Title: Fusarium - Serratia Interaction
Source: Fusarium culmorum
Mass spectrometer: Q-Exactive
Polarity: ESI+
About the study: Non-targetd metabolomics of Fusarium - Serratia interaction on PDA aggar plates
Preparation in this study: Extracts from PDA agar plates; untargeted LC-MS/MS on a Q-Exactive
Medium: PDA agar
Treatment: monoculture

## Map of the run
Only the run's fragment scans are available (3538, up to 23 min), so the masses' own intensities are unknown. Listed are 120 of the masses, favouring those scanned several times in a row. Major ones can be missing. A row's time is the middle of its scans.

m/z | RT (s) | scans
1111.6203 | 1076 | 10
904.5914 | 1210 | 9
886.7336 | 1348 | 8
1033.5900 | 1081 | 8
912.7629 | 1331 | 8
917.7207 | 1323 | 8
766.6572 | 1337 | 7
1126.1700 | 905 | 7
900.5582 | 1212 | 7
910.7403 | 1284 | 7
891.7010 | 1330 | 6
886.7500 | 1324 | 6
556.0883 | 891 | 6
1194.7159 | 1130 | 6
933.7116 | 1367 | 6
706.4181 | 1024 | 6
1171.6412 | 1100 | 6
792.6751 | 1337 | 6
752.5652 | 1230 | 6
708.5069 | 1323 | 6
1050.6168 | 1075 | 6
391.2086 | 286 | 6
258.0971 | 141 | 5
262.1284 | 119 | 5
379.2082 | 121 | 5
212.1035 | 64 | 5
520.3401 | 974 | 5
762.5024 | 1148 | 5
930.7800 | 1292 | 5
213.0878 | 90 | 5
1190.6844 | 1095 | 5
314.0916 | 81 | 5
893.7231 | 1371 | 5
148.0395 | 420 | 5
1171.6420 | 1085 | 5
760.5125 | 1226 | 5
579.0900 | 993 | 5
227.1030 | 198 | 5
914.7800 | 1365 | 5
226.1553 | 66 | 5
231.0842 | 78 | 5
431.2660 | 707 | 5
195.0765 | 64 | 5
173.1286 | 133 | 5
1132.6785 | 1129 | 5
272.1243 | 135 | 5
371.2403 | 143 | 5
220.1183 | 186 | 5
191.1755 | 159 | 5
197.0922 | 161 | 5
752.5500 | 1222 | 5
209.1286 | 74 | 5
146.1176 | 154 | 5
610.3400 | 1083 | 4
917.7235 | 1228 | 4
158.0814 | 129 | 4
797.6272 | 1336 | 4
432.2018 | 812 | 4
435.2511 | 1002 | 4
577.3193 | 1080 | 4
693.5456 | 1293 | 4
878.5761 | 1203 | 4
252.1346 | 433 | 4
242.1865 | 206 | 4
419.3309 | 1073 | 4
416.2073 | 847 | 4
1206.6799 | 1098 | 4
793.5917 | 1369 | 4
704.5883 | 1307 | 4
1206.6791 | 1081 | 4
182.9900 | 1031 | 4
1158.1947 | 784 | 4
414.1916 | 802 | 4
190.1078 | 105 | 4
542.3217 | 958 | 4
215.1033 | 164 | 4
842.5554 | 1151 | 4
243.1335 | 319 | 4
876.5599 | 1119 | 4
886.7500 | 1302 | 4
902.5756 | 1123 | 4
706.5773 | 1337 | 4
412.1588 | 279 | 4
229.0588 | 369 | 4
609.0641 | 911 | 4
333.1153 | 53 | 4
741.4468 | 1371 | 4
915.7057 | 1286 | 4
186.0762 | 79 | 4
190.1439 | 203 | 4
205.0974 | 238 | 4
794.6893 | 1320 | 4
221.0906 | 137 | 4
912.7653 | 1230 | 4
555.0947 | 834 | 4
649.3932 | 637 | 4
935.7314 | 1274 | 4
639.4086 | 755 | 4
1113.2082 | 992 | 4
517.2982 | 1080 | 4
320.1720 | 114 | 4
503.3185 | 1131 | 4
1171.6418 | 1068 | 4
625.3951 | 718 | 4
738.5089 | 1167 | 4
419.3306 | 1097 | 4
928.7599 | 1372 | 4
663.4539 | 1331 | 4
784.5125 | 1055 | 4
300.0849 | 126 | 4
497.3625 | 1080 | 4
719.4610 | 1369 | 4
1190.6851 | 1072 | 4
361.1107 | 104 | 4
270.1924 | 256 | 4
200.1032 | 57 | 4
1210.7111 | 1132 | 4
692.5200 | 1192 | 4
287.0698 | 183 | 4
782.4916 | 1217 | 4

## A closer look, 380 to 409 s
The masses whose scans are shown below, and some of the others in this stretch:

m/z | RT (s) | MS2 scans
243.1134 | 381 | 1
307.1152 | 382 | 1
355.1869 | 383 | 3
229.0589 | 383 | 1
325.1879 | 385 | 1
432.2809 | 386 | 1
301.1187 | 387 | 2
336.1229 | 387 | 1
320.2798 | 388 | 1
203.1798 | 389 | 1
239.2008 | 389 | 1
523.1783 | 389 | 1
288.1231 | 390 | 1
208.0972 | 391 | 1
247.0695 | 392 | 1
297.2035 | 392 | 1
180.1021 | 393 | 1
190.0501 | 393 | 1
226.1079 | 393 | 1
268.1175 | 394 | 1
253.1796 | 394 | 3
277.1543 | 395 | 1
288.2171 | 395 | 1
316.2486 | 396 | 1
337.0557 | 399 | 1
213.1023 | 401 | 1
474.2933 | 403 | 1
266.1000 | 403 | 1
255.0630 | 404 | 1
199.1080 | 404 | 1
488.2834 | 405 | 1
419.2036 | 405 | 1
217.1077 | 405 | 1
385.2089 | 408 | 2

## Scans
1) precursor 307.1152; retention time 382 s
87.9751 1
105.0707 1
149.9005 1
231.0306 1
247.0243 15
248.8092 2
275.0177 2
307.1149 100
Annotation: Composition C14H20NaO6+; not identified further. This ion alone may not settle the call.

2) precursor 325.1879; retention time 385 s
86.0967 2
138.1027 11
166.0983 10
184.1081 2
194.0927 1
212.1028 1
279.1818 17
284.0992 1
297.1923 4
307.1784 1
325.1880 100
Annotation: Ion C15H25N4O4+, likely [M+H]+ of C15H24N4O4; structure open. Confidence 0.78.
Peak assignments: 86.0967: C5H12N+; 138.1027: C7H12N3+; 166.0983: C8H12N3O+; 184.1081: C8H14N3O2+; 194.0927: C9H12N3O2+; 212.1028: C9H14N3O3+; 279.1818: C14H23N4O2+ (CH2O2 lost); 297.1923: C14H25N4O3+ (CO lost); 325.1880: C15H25N4O4+ (precursor)

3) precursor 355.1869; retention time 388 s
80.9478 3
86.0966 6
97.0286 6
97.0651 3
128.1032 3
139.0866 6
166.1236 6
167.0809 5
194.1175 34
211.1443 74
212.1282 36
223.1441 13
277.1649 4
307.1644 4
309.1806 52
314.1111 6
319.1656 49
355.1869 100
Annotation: Ion C17H27N2O6+, likely [M+H]+ of C17H26N2O6; structure open. Confidence 0.83.
Peak assignments: 86.0966: C5H12N+; 97.0286: C5H5O2+; 97.0651: C6H9O+; 139.0866: C7H11N2O+; 166.1236: C10H16NO+; 167.0809: C8H11N2O2+; 194.1175: C11H16NO2+; 211.1443: C11H19N2O2+; 212.1282: C11H18NO3+; 223.1441: C12H19N2O2+; 277.1649: C13H25O6+ (C4H2N2 lost); 307.1644: C16H23N2O4+ (CH4O2 lost); 309.1806: C16H25N2O4+ (CH2O2 lost); 319.1656: C17H23N2O4+ (2 H2O lost); 355.1869: C17H27N2O6+ (precursor)
Chance of each structure for C17H26N2O6 [M+H]+: CC(C)CC1C(=O)N2CCCC2C2(O)OC(C(=O)O)(C(C)C)C(=O)N12, p=27%; none of these, p=73%

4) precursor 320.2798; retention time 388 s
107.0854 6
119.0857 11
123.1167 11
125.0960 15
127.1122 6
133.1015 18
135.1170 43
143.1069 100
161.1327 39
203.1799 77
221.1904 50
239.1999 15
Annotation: Ion C17H38NO4+, likely [M+NH4]+ of C17H34O4; structure open. Confidence 0.73.
Peak assignments: 107.0854: C8H11+; 119.0857: C9H11+; 123.1167: C9H15+; 125.0960: C8H13O+; 127.1122: C8H15O+; 133.1015: C10H13+; 135.1170: C10H15+; 143.1069: C8H15O2+; 161.1327: C12H17+; 203.1799: C15H23+; 221.1904: C15H25O+; 239.1999: C15H27O2+

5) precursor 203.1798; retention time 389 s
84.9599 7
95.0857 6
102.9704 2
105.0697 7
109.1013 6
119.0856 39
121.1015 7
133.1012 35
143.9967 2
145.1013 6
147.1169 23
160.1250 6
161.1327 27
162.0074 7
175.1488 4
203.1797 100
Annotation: Composition C15H23+; not identified further. Confidence 1.00.
Peak assignments: 95.0857: C7H11+; 105.0697: C8H9+ (C7H14 lost); 109.1013: C8H13+ (C7H10 lost); 119.0856: C9H11+ (C6H12 lost); 121.1015: C9H13+ (C6H10 lost); 133.1012: C10H13+ (C5H10 lost); 145.1013: C11H13+ (C4H10 lost); 147.1169: C11H15+ (C4H8 lost); 160.1250: C12H16+•; 161.1327: C12H17+ (C3H6 lost); 175.1488: C13H19+ (C2H4 lost); 203.1797: C15H23+ (precursor)

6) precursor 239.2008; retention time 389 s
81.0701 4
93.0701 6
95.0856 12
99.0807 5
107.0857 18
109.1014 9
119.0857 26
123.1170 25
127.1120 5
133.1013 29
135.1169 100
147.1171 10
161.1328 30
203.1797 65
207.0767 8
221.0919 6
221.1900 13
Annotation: Composition C15H27O2+; not identified further. Confidence 1.00.
Peak assignments: 81.0701: C6H9+; 93.0701: C7H9+; 95.0856: C7H11+; 99.0807: C6H11O+; 107.0857: C8H11+; 109.1014: C8H13+; 119.0857: C9H11+; 123.1170: C9H15+; 127.1120: C8H15O+; 135.1169: C10H15+; 161.1328: C12H17+; 203.1797: C15H23+ (2 H2O lost); 221.1900: C15H25O+ (H2O lost)

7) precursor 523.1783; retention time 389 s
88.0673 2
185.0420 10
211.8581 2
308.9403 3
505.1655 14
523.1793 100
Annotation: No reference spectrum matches. Formula: undetermined.

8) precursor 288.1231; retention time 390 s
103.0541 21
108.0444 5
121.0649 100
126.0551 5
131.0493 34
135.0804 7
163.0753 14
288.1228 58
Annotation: Best ion formula, uncertain: C16H18NO4+. Confidence 0.78.
Peak assignments: 103.0541: C8H7+; 108.0444: C6H6NO+; 121.0649: C8H9O+; 126.0551: C6H8NO2+; 131.0493: C9H7O+; 135.0804: C9H11O+; 163.0753: C10H11O2+; 288.1228: C16H18NO4+ (precursor)

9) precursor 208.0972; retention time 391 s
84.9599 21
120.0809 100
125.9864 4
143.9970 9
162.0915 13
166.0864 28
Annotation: [M+H]+, C11H13NO3, CC(=O)NC(Cc1ccccc1)C(=O)O, N-acetylphenylalanine [level 2].
Peak assignments: 120.0809: C8H10N+ phenylalanine immonium; 162.0915: C10H12NO+ (CH2O2 lost); 166.0864: C9H12NO2+ (C2H2O lost)

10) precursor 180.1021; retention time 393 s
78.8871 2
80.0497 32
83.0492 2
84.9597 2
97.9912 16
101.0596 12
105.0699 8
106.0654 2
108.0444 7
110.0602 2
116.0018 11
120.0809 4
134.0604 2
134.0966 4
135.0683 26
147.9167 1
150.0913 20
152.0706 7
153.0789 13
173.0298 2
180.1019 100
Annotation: Composition C10H14NO2+; not identified further. Confidence 0.96.
Peak assignments: 80.0497: C5H6N+; 83.0492: C5H7O+ (C5H7NO lost); 101.0596: C5H9O2+ (C5H5N lost); 105.0699: C8H9+ (C2H5NO2 lost); 106.0654: C7H8N+ (C3H6O2 lost); 108.0444: C6H6NO+ (C4H8O lost); 110.0602: C6H8NO+ (C4H6O lost); 120.0809: C8H10N+ (C2H4O2 lost); 134.0604: C8H8NO+ (C2H6O lost); 134.0966: C9H12N+ (CH2O2 lost); 135.0683: C8H9NO+•; 150.0913: C9H12NO+ (CH2O lost); 152.0706: C8H10NO2+ (C2H4 lost); 153.0789: C8H11NO2+•; 180.1019: C10H14NO2+ (precursor)

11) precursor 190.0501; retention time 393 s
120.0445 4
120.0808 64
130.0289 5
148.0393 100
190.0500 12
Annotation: Tentatively 1-Acetylisatin, CC(=O)N1C(=O)C(=O)c2ccccc21 or a related isomer (C10H7NO3, [M+H]+). Confidence 0.65.
Peak assignments: 120.0445: C7H6NO+ (C3H2O2 lost); 148.0393: C8H6NO2+ (C2H2O lost); 190.0500: C10H8NO3+ (precursor)
Chance of each structure for C10H7NO3 [M+H]+: 1-Acetylisatin, CC(=O)N1C(=O)C(=O)c2ccccc21, p=39%; (2-oxoindol-3-yl) acetate, CC(=O)OC1=c2ccccc2=NC1=O, p=5%; none of these, p=56%

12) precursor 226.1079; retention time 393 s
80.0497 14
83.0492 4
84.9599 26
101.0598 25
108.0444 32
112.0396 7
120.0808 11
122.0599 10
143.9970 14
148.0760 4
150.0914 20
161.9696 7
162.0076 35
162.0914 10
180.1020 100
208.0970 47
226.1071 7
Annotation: Ion C11H16NO4+, likely [M+H]+ of C11H15NO4; structure open. Confidence 0.95.
Peak assignments: 80.0497: C5H6N+; 83.0492: C5H7O+; 101.0598: C5H9O2+; 108.0444: C6H6NO+; 112.0396: C5H6NO2+; 120.0808: C8H10N+; 122.0599: C7H8NO+; 148.0760: C9H10NO+ (C2H6O3 lost); 150.0914: C9H12NO+ (C2H4O3 lost); 162.0914: C10H12NO+ (CH2O2 + H2O lost); 180.1020: C10H14NO2+ (CH2O2 lost); 208.0970: C11H14NO3+ (H2O lost); 226.1071: C11H16NO4+ (precursor)
Chance of each structure for C11H15NO4 [M+H]+: 5-[2-formyl-5-(hydroxymethyl)pyrrol-1-yl]pentanoic acid, O=Cc1ccc(CO)n1CCCCC(=O)O (in silico), p=11%; none of these, p=89%

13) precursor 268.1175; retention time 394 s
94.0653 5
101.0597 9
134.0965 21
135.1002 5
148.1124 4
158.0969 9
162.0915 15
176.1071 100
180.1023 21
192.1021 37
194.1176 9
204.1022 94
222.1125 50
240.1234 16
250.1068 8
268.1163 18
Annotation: Composition C13H18NO5+; not identified further. Confidence 0.99.
Peak assignments: 94.0653: C6H8N+; 101.0597: C5H9O2+; 134.0965: C9H12N+; 148.1124: C10H14N+; 158.0969: C11H12N+; 162.0915: C10H12NO+; 176.1071: C11H14NO+ (C2H4O4 lost); 180.1023: C10H14NO2+ (C3H4O3 lost); 192.1021: C11H14NO2+ (C2H4O3 lost); 194.1176: C11H16NO2+ (C2H2O3 lost); 204.1022: C12H14NO2+ (CH2O2 + H2O lost); 222.1125: C12H16NO3+ (CH2O2 lost); 240.1234: C12H18NO4+ (CO lost); 250.1068: C13H16NO4+ (H2O lost); 268.1163: C13H18NO5+ (precursor)

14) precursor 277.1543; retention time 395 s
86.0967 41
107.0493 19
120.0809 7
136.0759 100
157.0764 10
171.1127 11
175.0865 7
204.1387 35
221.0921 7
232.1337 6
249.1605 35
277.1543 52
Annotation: C15H20N2O3, [M+H]+: Cyclo(Tyr-Leu) or an isomer (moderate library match). CC(C)CC1NC(=O)C(Cc2ccc(O)cc2)NC1=O.
Peak assignments: 86.0967: C5H12N+; 107.0493: C7H7O+; 136.0759: C8H10NO+; 171.1127: C8H15N2O2+; 232.1337: C14H18NO2+ (CH3NO lost); 249.1605: C14H21N2O2+ (CO lost); 277.1543: C15H21N2O3+ (precursor)

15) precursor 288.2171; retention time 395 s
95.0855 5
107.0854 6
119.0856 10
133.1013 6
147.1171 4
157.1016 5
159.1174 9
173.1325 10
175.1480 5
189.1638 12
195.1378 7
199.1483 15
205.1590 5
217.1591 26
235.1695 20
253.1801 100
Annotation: Ion C15H30NO4+, likely [M+NH4]+ of C15H26O4; structure open. Confidence 0.99.
Peak assignments: 95.0855: C7H11+; 107.0854: C8H11+; 119.0856: C9H11+; 133.1013: C10H13+; 147.1171: C11H15+; 157.1016: C12H13+; 159.1174: C12H15+; 173.1325: C13H17+; 175.1480: C13H19+; 189.1638: C14H21+; 195.1378: C12H19O2+; 199.1483: C15H19+; 205.1590: C14H21O+; 217.1591: C15H21O+; 235.1695: C15H23O2+ (2 H2O + NH3 lost); 253.1801: C15H25O3+ (H2O + NH3 lost)

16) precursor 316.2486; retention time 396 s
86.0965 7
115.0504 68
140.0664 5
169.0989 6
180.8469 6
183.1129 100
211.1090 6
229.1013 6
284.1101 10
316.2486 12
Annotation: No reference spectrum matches. Formula: undetermined. Fragments with one fitting formula: 115.0504 C4H7N2O2+, 86.0965 C5H12N+.

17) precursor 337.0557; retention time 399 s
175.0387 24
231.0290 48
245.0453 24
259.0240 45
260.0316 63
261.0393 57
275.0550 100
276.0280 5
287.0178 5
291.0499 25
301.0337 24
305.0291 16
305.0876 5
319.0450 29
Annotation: Ion C15H13O9+, likely [M+H]+ of C15H12O9; structure open. Confidence 0.90.
Peak assignments: 175.0387: C10H7O3+; 231.0290: C12H7O5+; 245.0453: C13H9O5+ (C2H4O4 lost); 259.0240: C13H7O6+ (C2H6O3 lost); 260.0316: C13H8O6+•; 261.0393: C13H9O6+ (C2H4O3 lost); 275.0550: C14H11O6+ (CH2O3 lost); 291.0499: C14H11O7+ (CH2O2 lost); 301.0337: C15H9O7+ (2 H2O lost); 305.0291: C14H9O8+ (CH4O lost); 319.0450: C15H11O8+ (H2O lost)

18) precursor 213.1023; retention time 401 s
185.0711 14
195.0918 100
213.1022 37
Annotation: Ion C13H13N2O+, likely [M+H]+ of C13H12N2O; structure open. Confidence 0.98.
Peak assignments: 185.0711: C11H9N2O+ (C2H4 lost); 195.0918: C13H11N2+ (H2O lost); 213.1022: C13H13N2O+ (precursor)
Chance of each structure for C13H12N2O [M+H]+: Cordysinin C, CC(O)c1nccc2c1[nH]c1ccccc12, p=14%; 2-(9H-beta-Carbolin-1-yl)ethanol, OCCc1nccc2c1[nH]c1ccccc12, p=6%; 1-(1H-perimidin-2-yl)ethanol, CC(O)C1=Nc2cccc3cccc(c23)N1, p=4%; 1-(9H-pyrido[3,4-b]indol-3-yl)ethanol, CC(O)c1cc2c(cn1)[nH]c1ccccc12, p=3%; none of these, p=73%

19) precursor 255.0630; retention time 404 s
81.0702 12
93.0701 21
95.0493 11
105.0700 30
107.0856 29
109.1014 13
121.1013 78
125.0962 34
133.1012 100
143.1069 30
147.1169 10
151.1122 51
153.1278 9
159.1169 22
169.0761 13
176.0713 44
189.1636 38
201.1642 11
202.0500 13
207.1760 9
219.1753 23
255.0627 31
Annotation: Tentatively Lactone G (AA-DEG), O=C1CCCCC(=O)OCCOCCO1 (C10H16O5, [M+K]+). This ion alone may not settle the call. Confidence 0.54.
Peak assignments: 81.0702: C6H9+; 93.0701: C7H9+; 95.0493: C6H7O+; 105.0700: C8H9+; 107.0856: C8H11+; 109.1014: C8H13+; 121.1013: C9H13+; 125.0962: C8H13O+; 143.1069: C8H15O2+; 255.0627: C10H16KO5+ (precursor)

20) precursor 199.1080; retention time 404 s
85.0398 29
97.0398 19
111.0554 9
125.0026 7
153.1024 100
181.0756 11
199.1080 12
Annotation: Ion C9H15N2O3+, likely [M+H]+ of C9H14N2O3; structure open. Confidence 0.96. Likely class: Carboxylic acids and derivatives.
Peak assignments: 85.0398: C3H5N2O+; 97.0398: C4H5N2O+; 111.0554: C5H7N2O+ (C4H8O2 lost); 153.1024: C8H13N2O+ (CH2O2 lost); 199.1080: C9H15N2O3+ (precursor)
Chance of each structure for C9H14N2O3 [M+H]+: 2-[(2-isocyanoacetyl)amino]-4-methylpentanoic acid, [C-]#[N+]CC(=O)NC(CC(C)C)C(=O)O, p=25%; 4-methyl-2-(2-oxo-1H-imidazol-3-yl)pentanoic acid, CC(C)CC(C(=O)O)n1cc[nH]c1=O, p=7%; none of these, p=68%

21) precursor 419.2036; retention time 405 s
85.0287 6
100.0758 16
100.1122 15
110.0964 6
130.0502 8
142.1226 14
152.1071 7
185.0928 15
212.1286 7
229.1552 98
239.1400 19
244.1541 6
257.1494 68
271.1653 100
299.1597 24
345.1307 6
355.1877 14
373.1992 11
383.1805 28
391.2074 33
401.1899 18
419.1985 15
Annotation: Composition C18H31N2O9+; not identified further. Confidence 0.97.
Peak assignments: 85.0287: C4H5O2+; 100.0758: C5H10NO+; 100.1122: C6H14N+; 110.0964: C7H12N+; 130.0502: C5H8NO3+; 142.1226: C8H16NO+; 152.1071: C9H14NO+; 185.0928: C8H13N2O3+; 212.1286: C11H18NO3+; 229.1552: C11H21N2O3+; 239.1400: C12H19N2O3+; 244.1541: C12H22NO4+; 257.1494: C12H21N2O4+; 271.1653: C13H23N2O4+; 299.1597: C14H23N2O5+; 345.1307: C14H21N2O8+ (C4H10O lost); 355.1877: C17H27N2O6+ (CH2O2 + H2O lost); 373.1992: C17H29N2O7+ (CH2O2 lost); 383.1805: C18H27N2O7+ (2 H2O lost); 391.2074: C17H31N2O8+ (CO lost); 401.1899: C18H29N2O8+ (H2O lost); 419.1985: C18H31N2O9+ (precursor)

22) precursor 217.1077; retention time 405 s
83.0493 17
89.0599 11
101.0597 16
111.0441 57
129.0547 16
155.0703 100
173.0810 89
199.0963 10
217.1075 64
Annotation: Appears at about the same time as scan 19, and the two masses fit one molecule, C10H16O5, as [M+K]+ there and [M+H]+ here. The ion is then C10H17O5+.
Peak assignments: 83.0493: C5H7O+; 89.0599: C4H9O2+; 101.0597: C5H9O2+; 111.0441: C6H7O2+; 129.0547: C6H9O3+ (C4H8O2 lost); 155.0703: C8H11O3+ (C2H6O2 lost); 173.0810: C8H13O4+ (C2H4O lost); 199.0963: C10H15O4+ (H2O lost); 217.1075: C10H17O5+ (precursor)

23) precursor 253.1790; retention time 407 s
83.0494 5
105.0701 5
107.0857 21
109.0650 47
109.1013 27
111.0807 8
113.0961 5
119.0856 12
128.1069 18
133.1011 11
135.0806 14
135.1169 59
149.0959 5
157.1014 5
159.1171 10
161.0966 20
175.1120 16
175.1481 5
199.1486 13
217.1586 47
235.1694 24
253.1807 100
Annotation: Ion C15H25O3+, likely [M+H]+ of C15H24O3; structure open. Confidence 0.94.
Peak assignments: 83.0494: C5H7O+; 105.0701: C8H9+; 107.0857: C8H11+; 109.0650: C7H9O+; 109.1013: C8H13+; 111.0807: C7H11O+; 113.0961: C7H13O+; 119.0856: C9H11+; 133.1011: C10H13+; 135.0806: C9H11O+; 135.1169: C10H15+; 149.0959: C10H13O+; 157.1014: C12H13+; 159.1171: C12H15+; 175.1120: C12H15O+; 175.1481: C13H19+ (C2H6O3 lost); 199.1486: C15H19+ (3 H2O lost); 217.1586: C15H21O+ (2 H2O lost); 235.1694: C15H23O2+ (H2O lost); 253.1807: C15H25O3+ (precursor)

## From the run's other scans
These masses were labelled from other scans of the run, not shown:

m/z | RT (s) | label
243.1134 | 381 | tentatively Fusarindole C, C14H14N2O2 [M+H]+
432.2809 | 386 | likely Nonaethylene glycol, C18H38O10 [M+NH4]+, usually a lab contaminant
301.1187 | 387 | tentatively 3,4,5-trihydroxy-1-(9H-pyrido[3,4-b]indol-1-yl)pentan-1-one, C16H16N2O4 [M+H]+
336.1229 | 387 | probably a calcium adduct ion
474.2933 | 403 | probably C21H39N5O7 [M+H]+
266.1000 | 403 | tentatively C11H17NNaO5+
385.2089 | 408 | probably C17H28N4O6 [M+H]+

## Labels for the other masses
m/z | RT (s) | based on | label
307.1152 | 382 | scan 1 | probably C14H20NaO6+
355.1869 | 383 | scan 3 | probably C17H26N2O6 [M+H]+
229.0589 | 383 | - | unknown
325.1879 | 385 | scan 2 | probably C15H24N4O4 [M+H]+
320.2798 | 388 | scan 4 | probably C17H34O4 [M+NH4]+
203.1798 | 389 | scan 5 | C15H23+
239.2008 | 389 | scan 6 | C15H27O2+
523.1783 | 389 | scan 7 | unknown
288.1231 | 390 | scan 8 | tentatively C16H18NO4+
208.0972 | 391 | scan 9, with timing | putatively N-acetylphenylalanine, C11H13NO3 [M+H]+, though it may just be [M+H-H2O]+ of the molecule that gives 226.1079 (C11H15NO4)
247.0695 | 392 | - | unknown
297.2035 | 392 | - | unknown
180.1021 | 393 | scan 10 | C10H14NO2+
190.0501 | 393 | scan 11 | tentatively 1-Acetylisatin or an isomer, C10H7NO3 [M+H]+
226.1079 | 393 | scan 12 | probably C11H15NO4 [M+H]+
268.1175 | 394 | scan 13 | C13H18NO5+
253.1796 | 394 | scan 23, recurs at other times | probably C15H24O3 [M+H]+ (perhaps background, or a peak's tail)
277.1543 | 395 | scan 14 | tentatively Cyclo(Tyr-Leu) or an isomer, C15H20N2O3 [M+H]+
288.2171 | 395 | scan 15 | probably C15H26O4 [M+NH4]+
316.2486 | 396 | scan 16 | unknown
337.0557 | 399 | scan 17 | probably C15H12O9 [M+H]+
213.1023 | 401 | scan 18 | probably C13H12N2O [M+H]+
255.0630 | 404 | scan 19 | tentatively Lactone G (AA-DEG), C10H16O5 [M+K]+, usually a lab contaminant
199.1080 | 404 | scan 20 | probably C9H14N2O3 [M+H]+
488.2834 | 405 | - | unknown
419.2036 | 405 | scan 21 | C18H31N2O9+
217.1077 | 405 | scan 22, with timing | probably [M+H]+ of the molecule that gives 255.0630 (tentatively Lactone G (AA-DEG)), usually a lab contaminant

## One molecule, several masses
- At 404 s, 2 masses probably come from one molecule, tentatively Lactone G (AA-DEG) (C10H16O5), usually a lab contaminant: 255.0630 [M+K]+ and 217.1077 [M+H]+.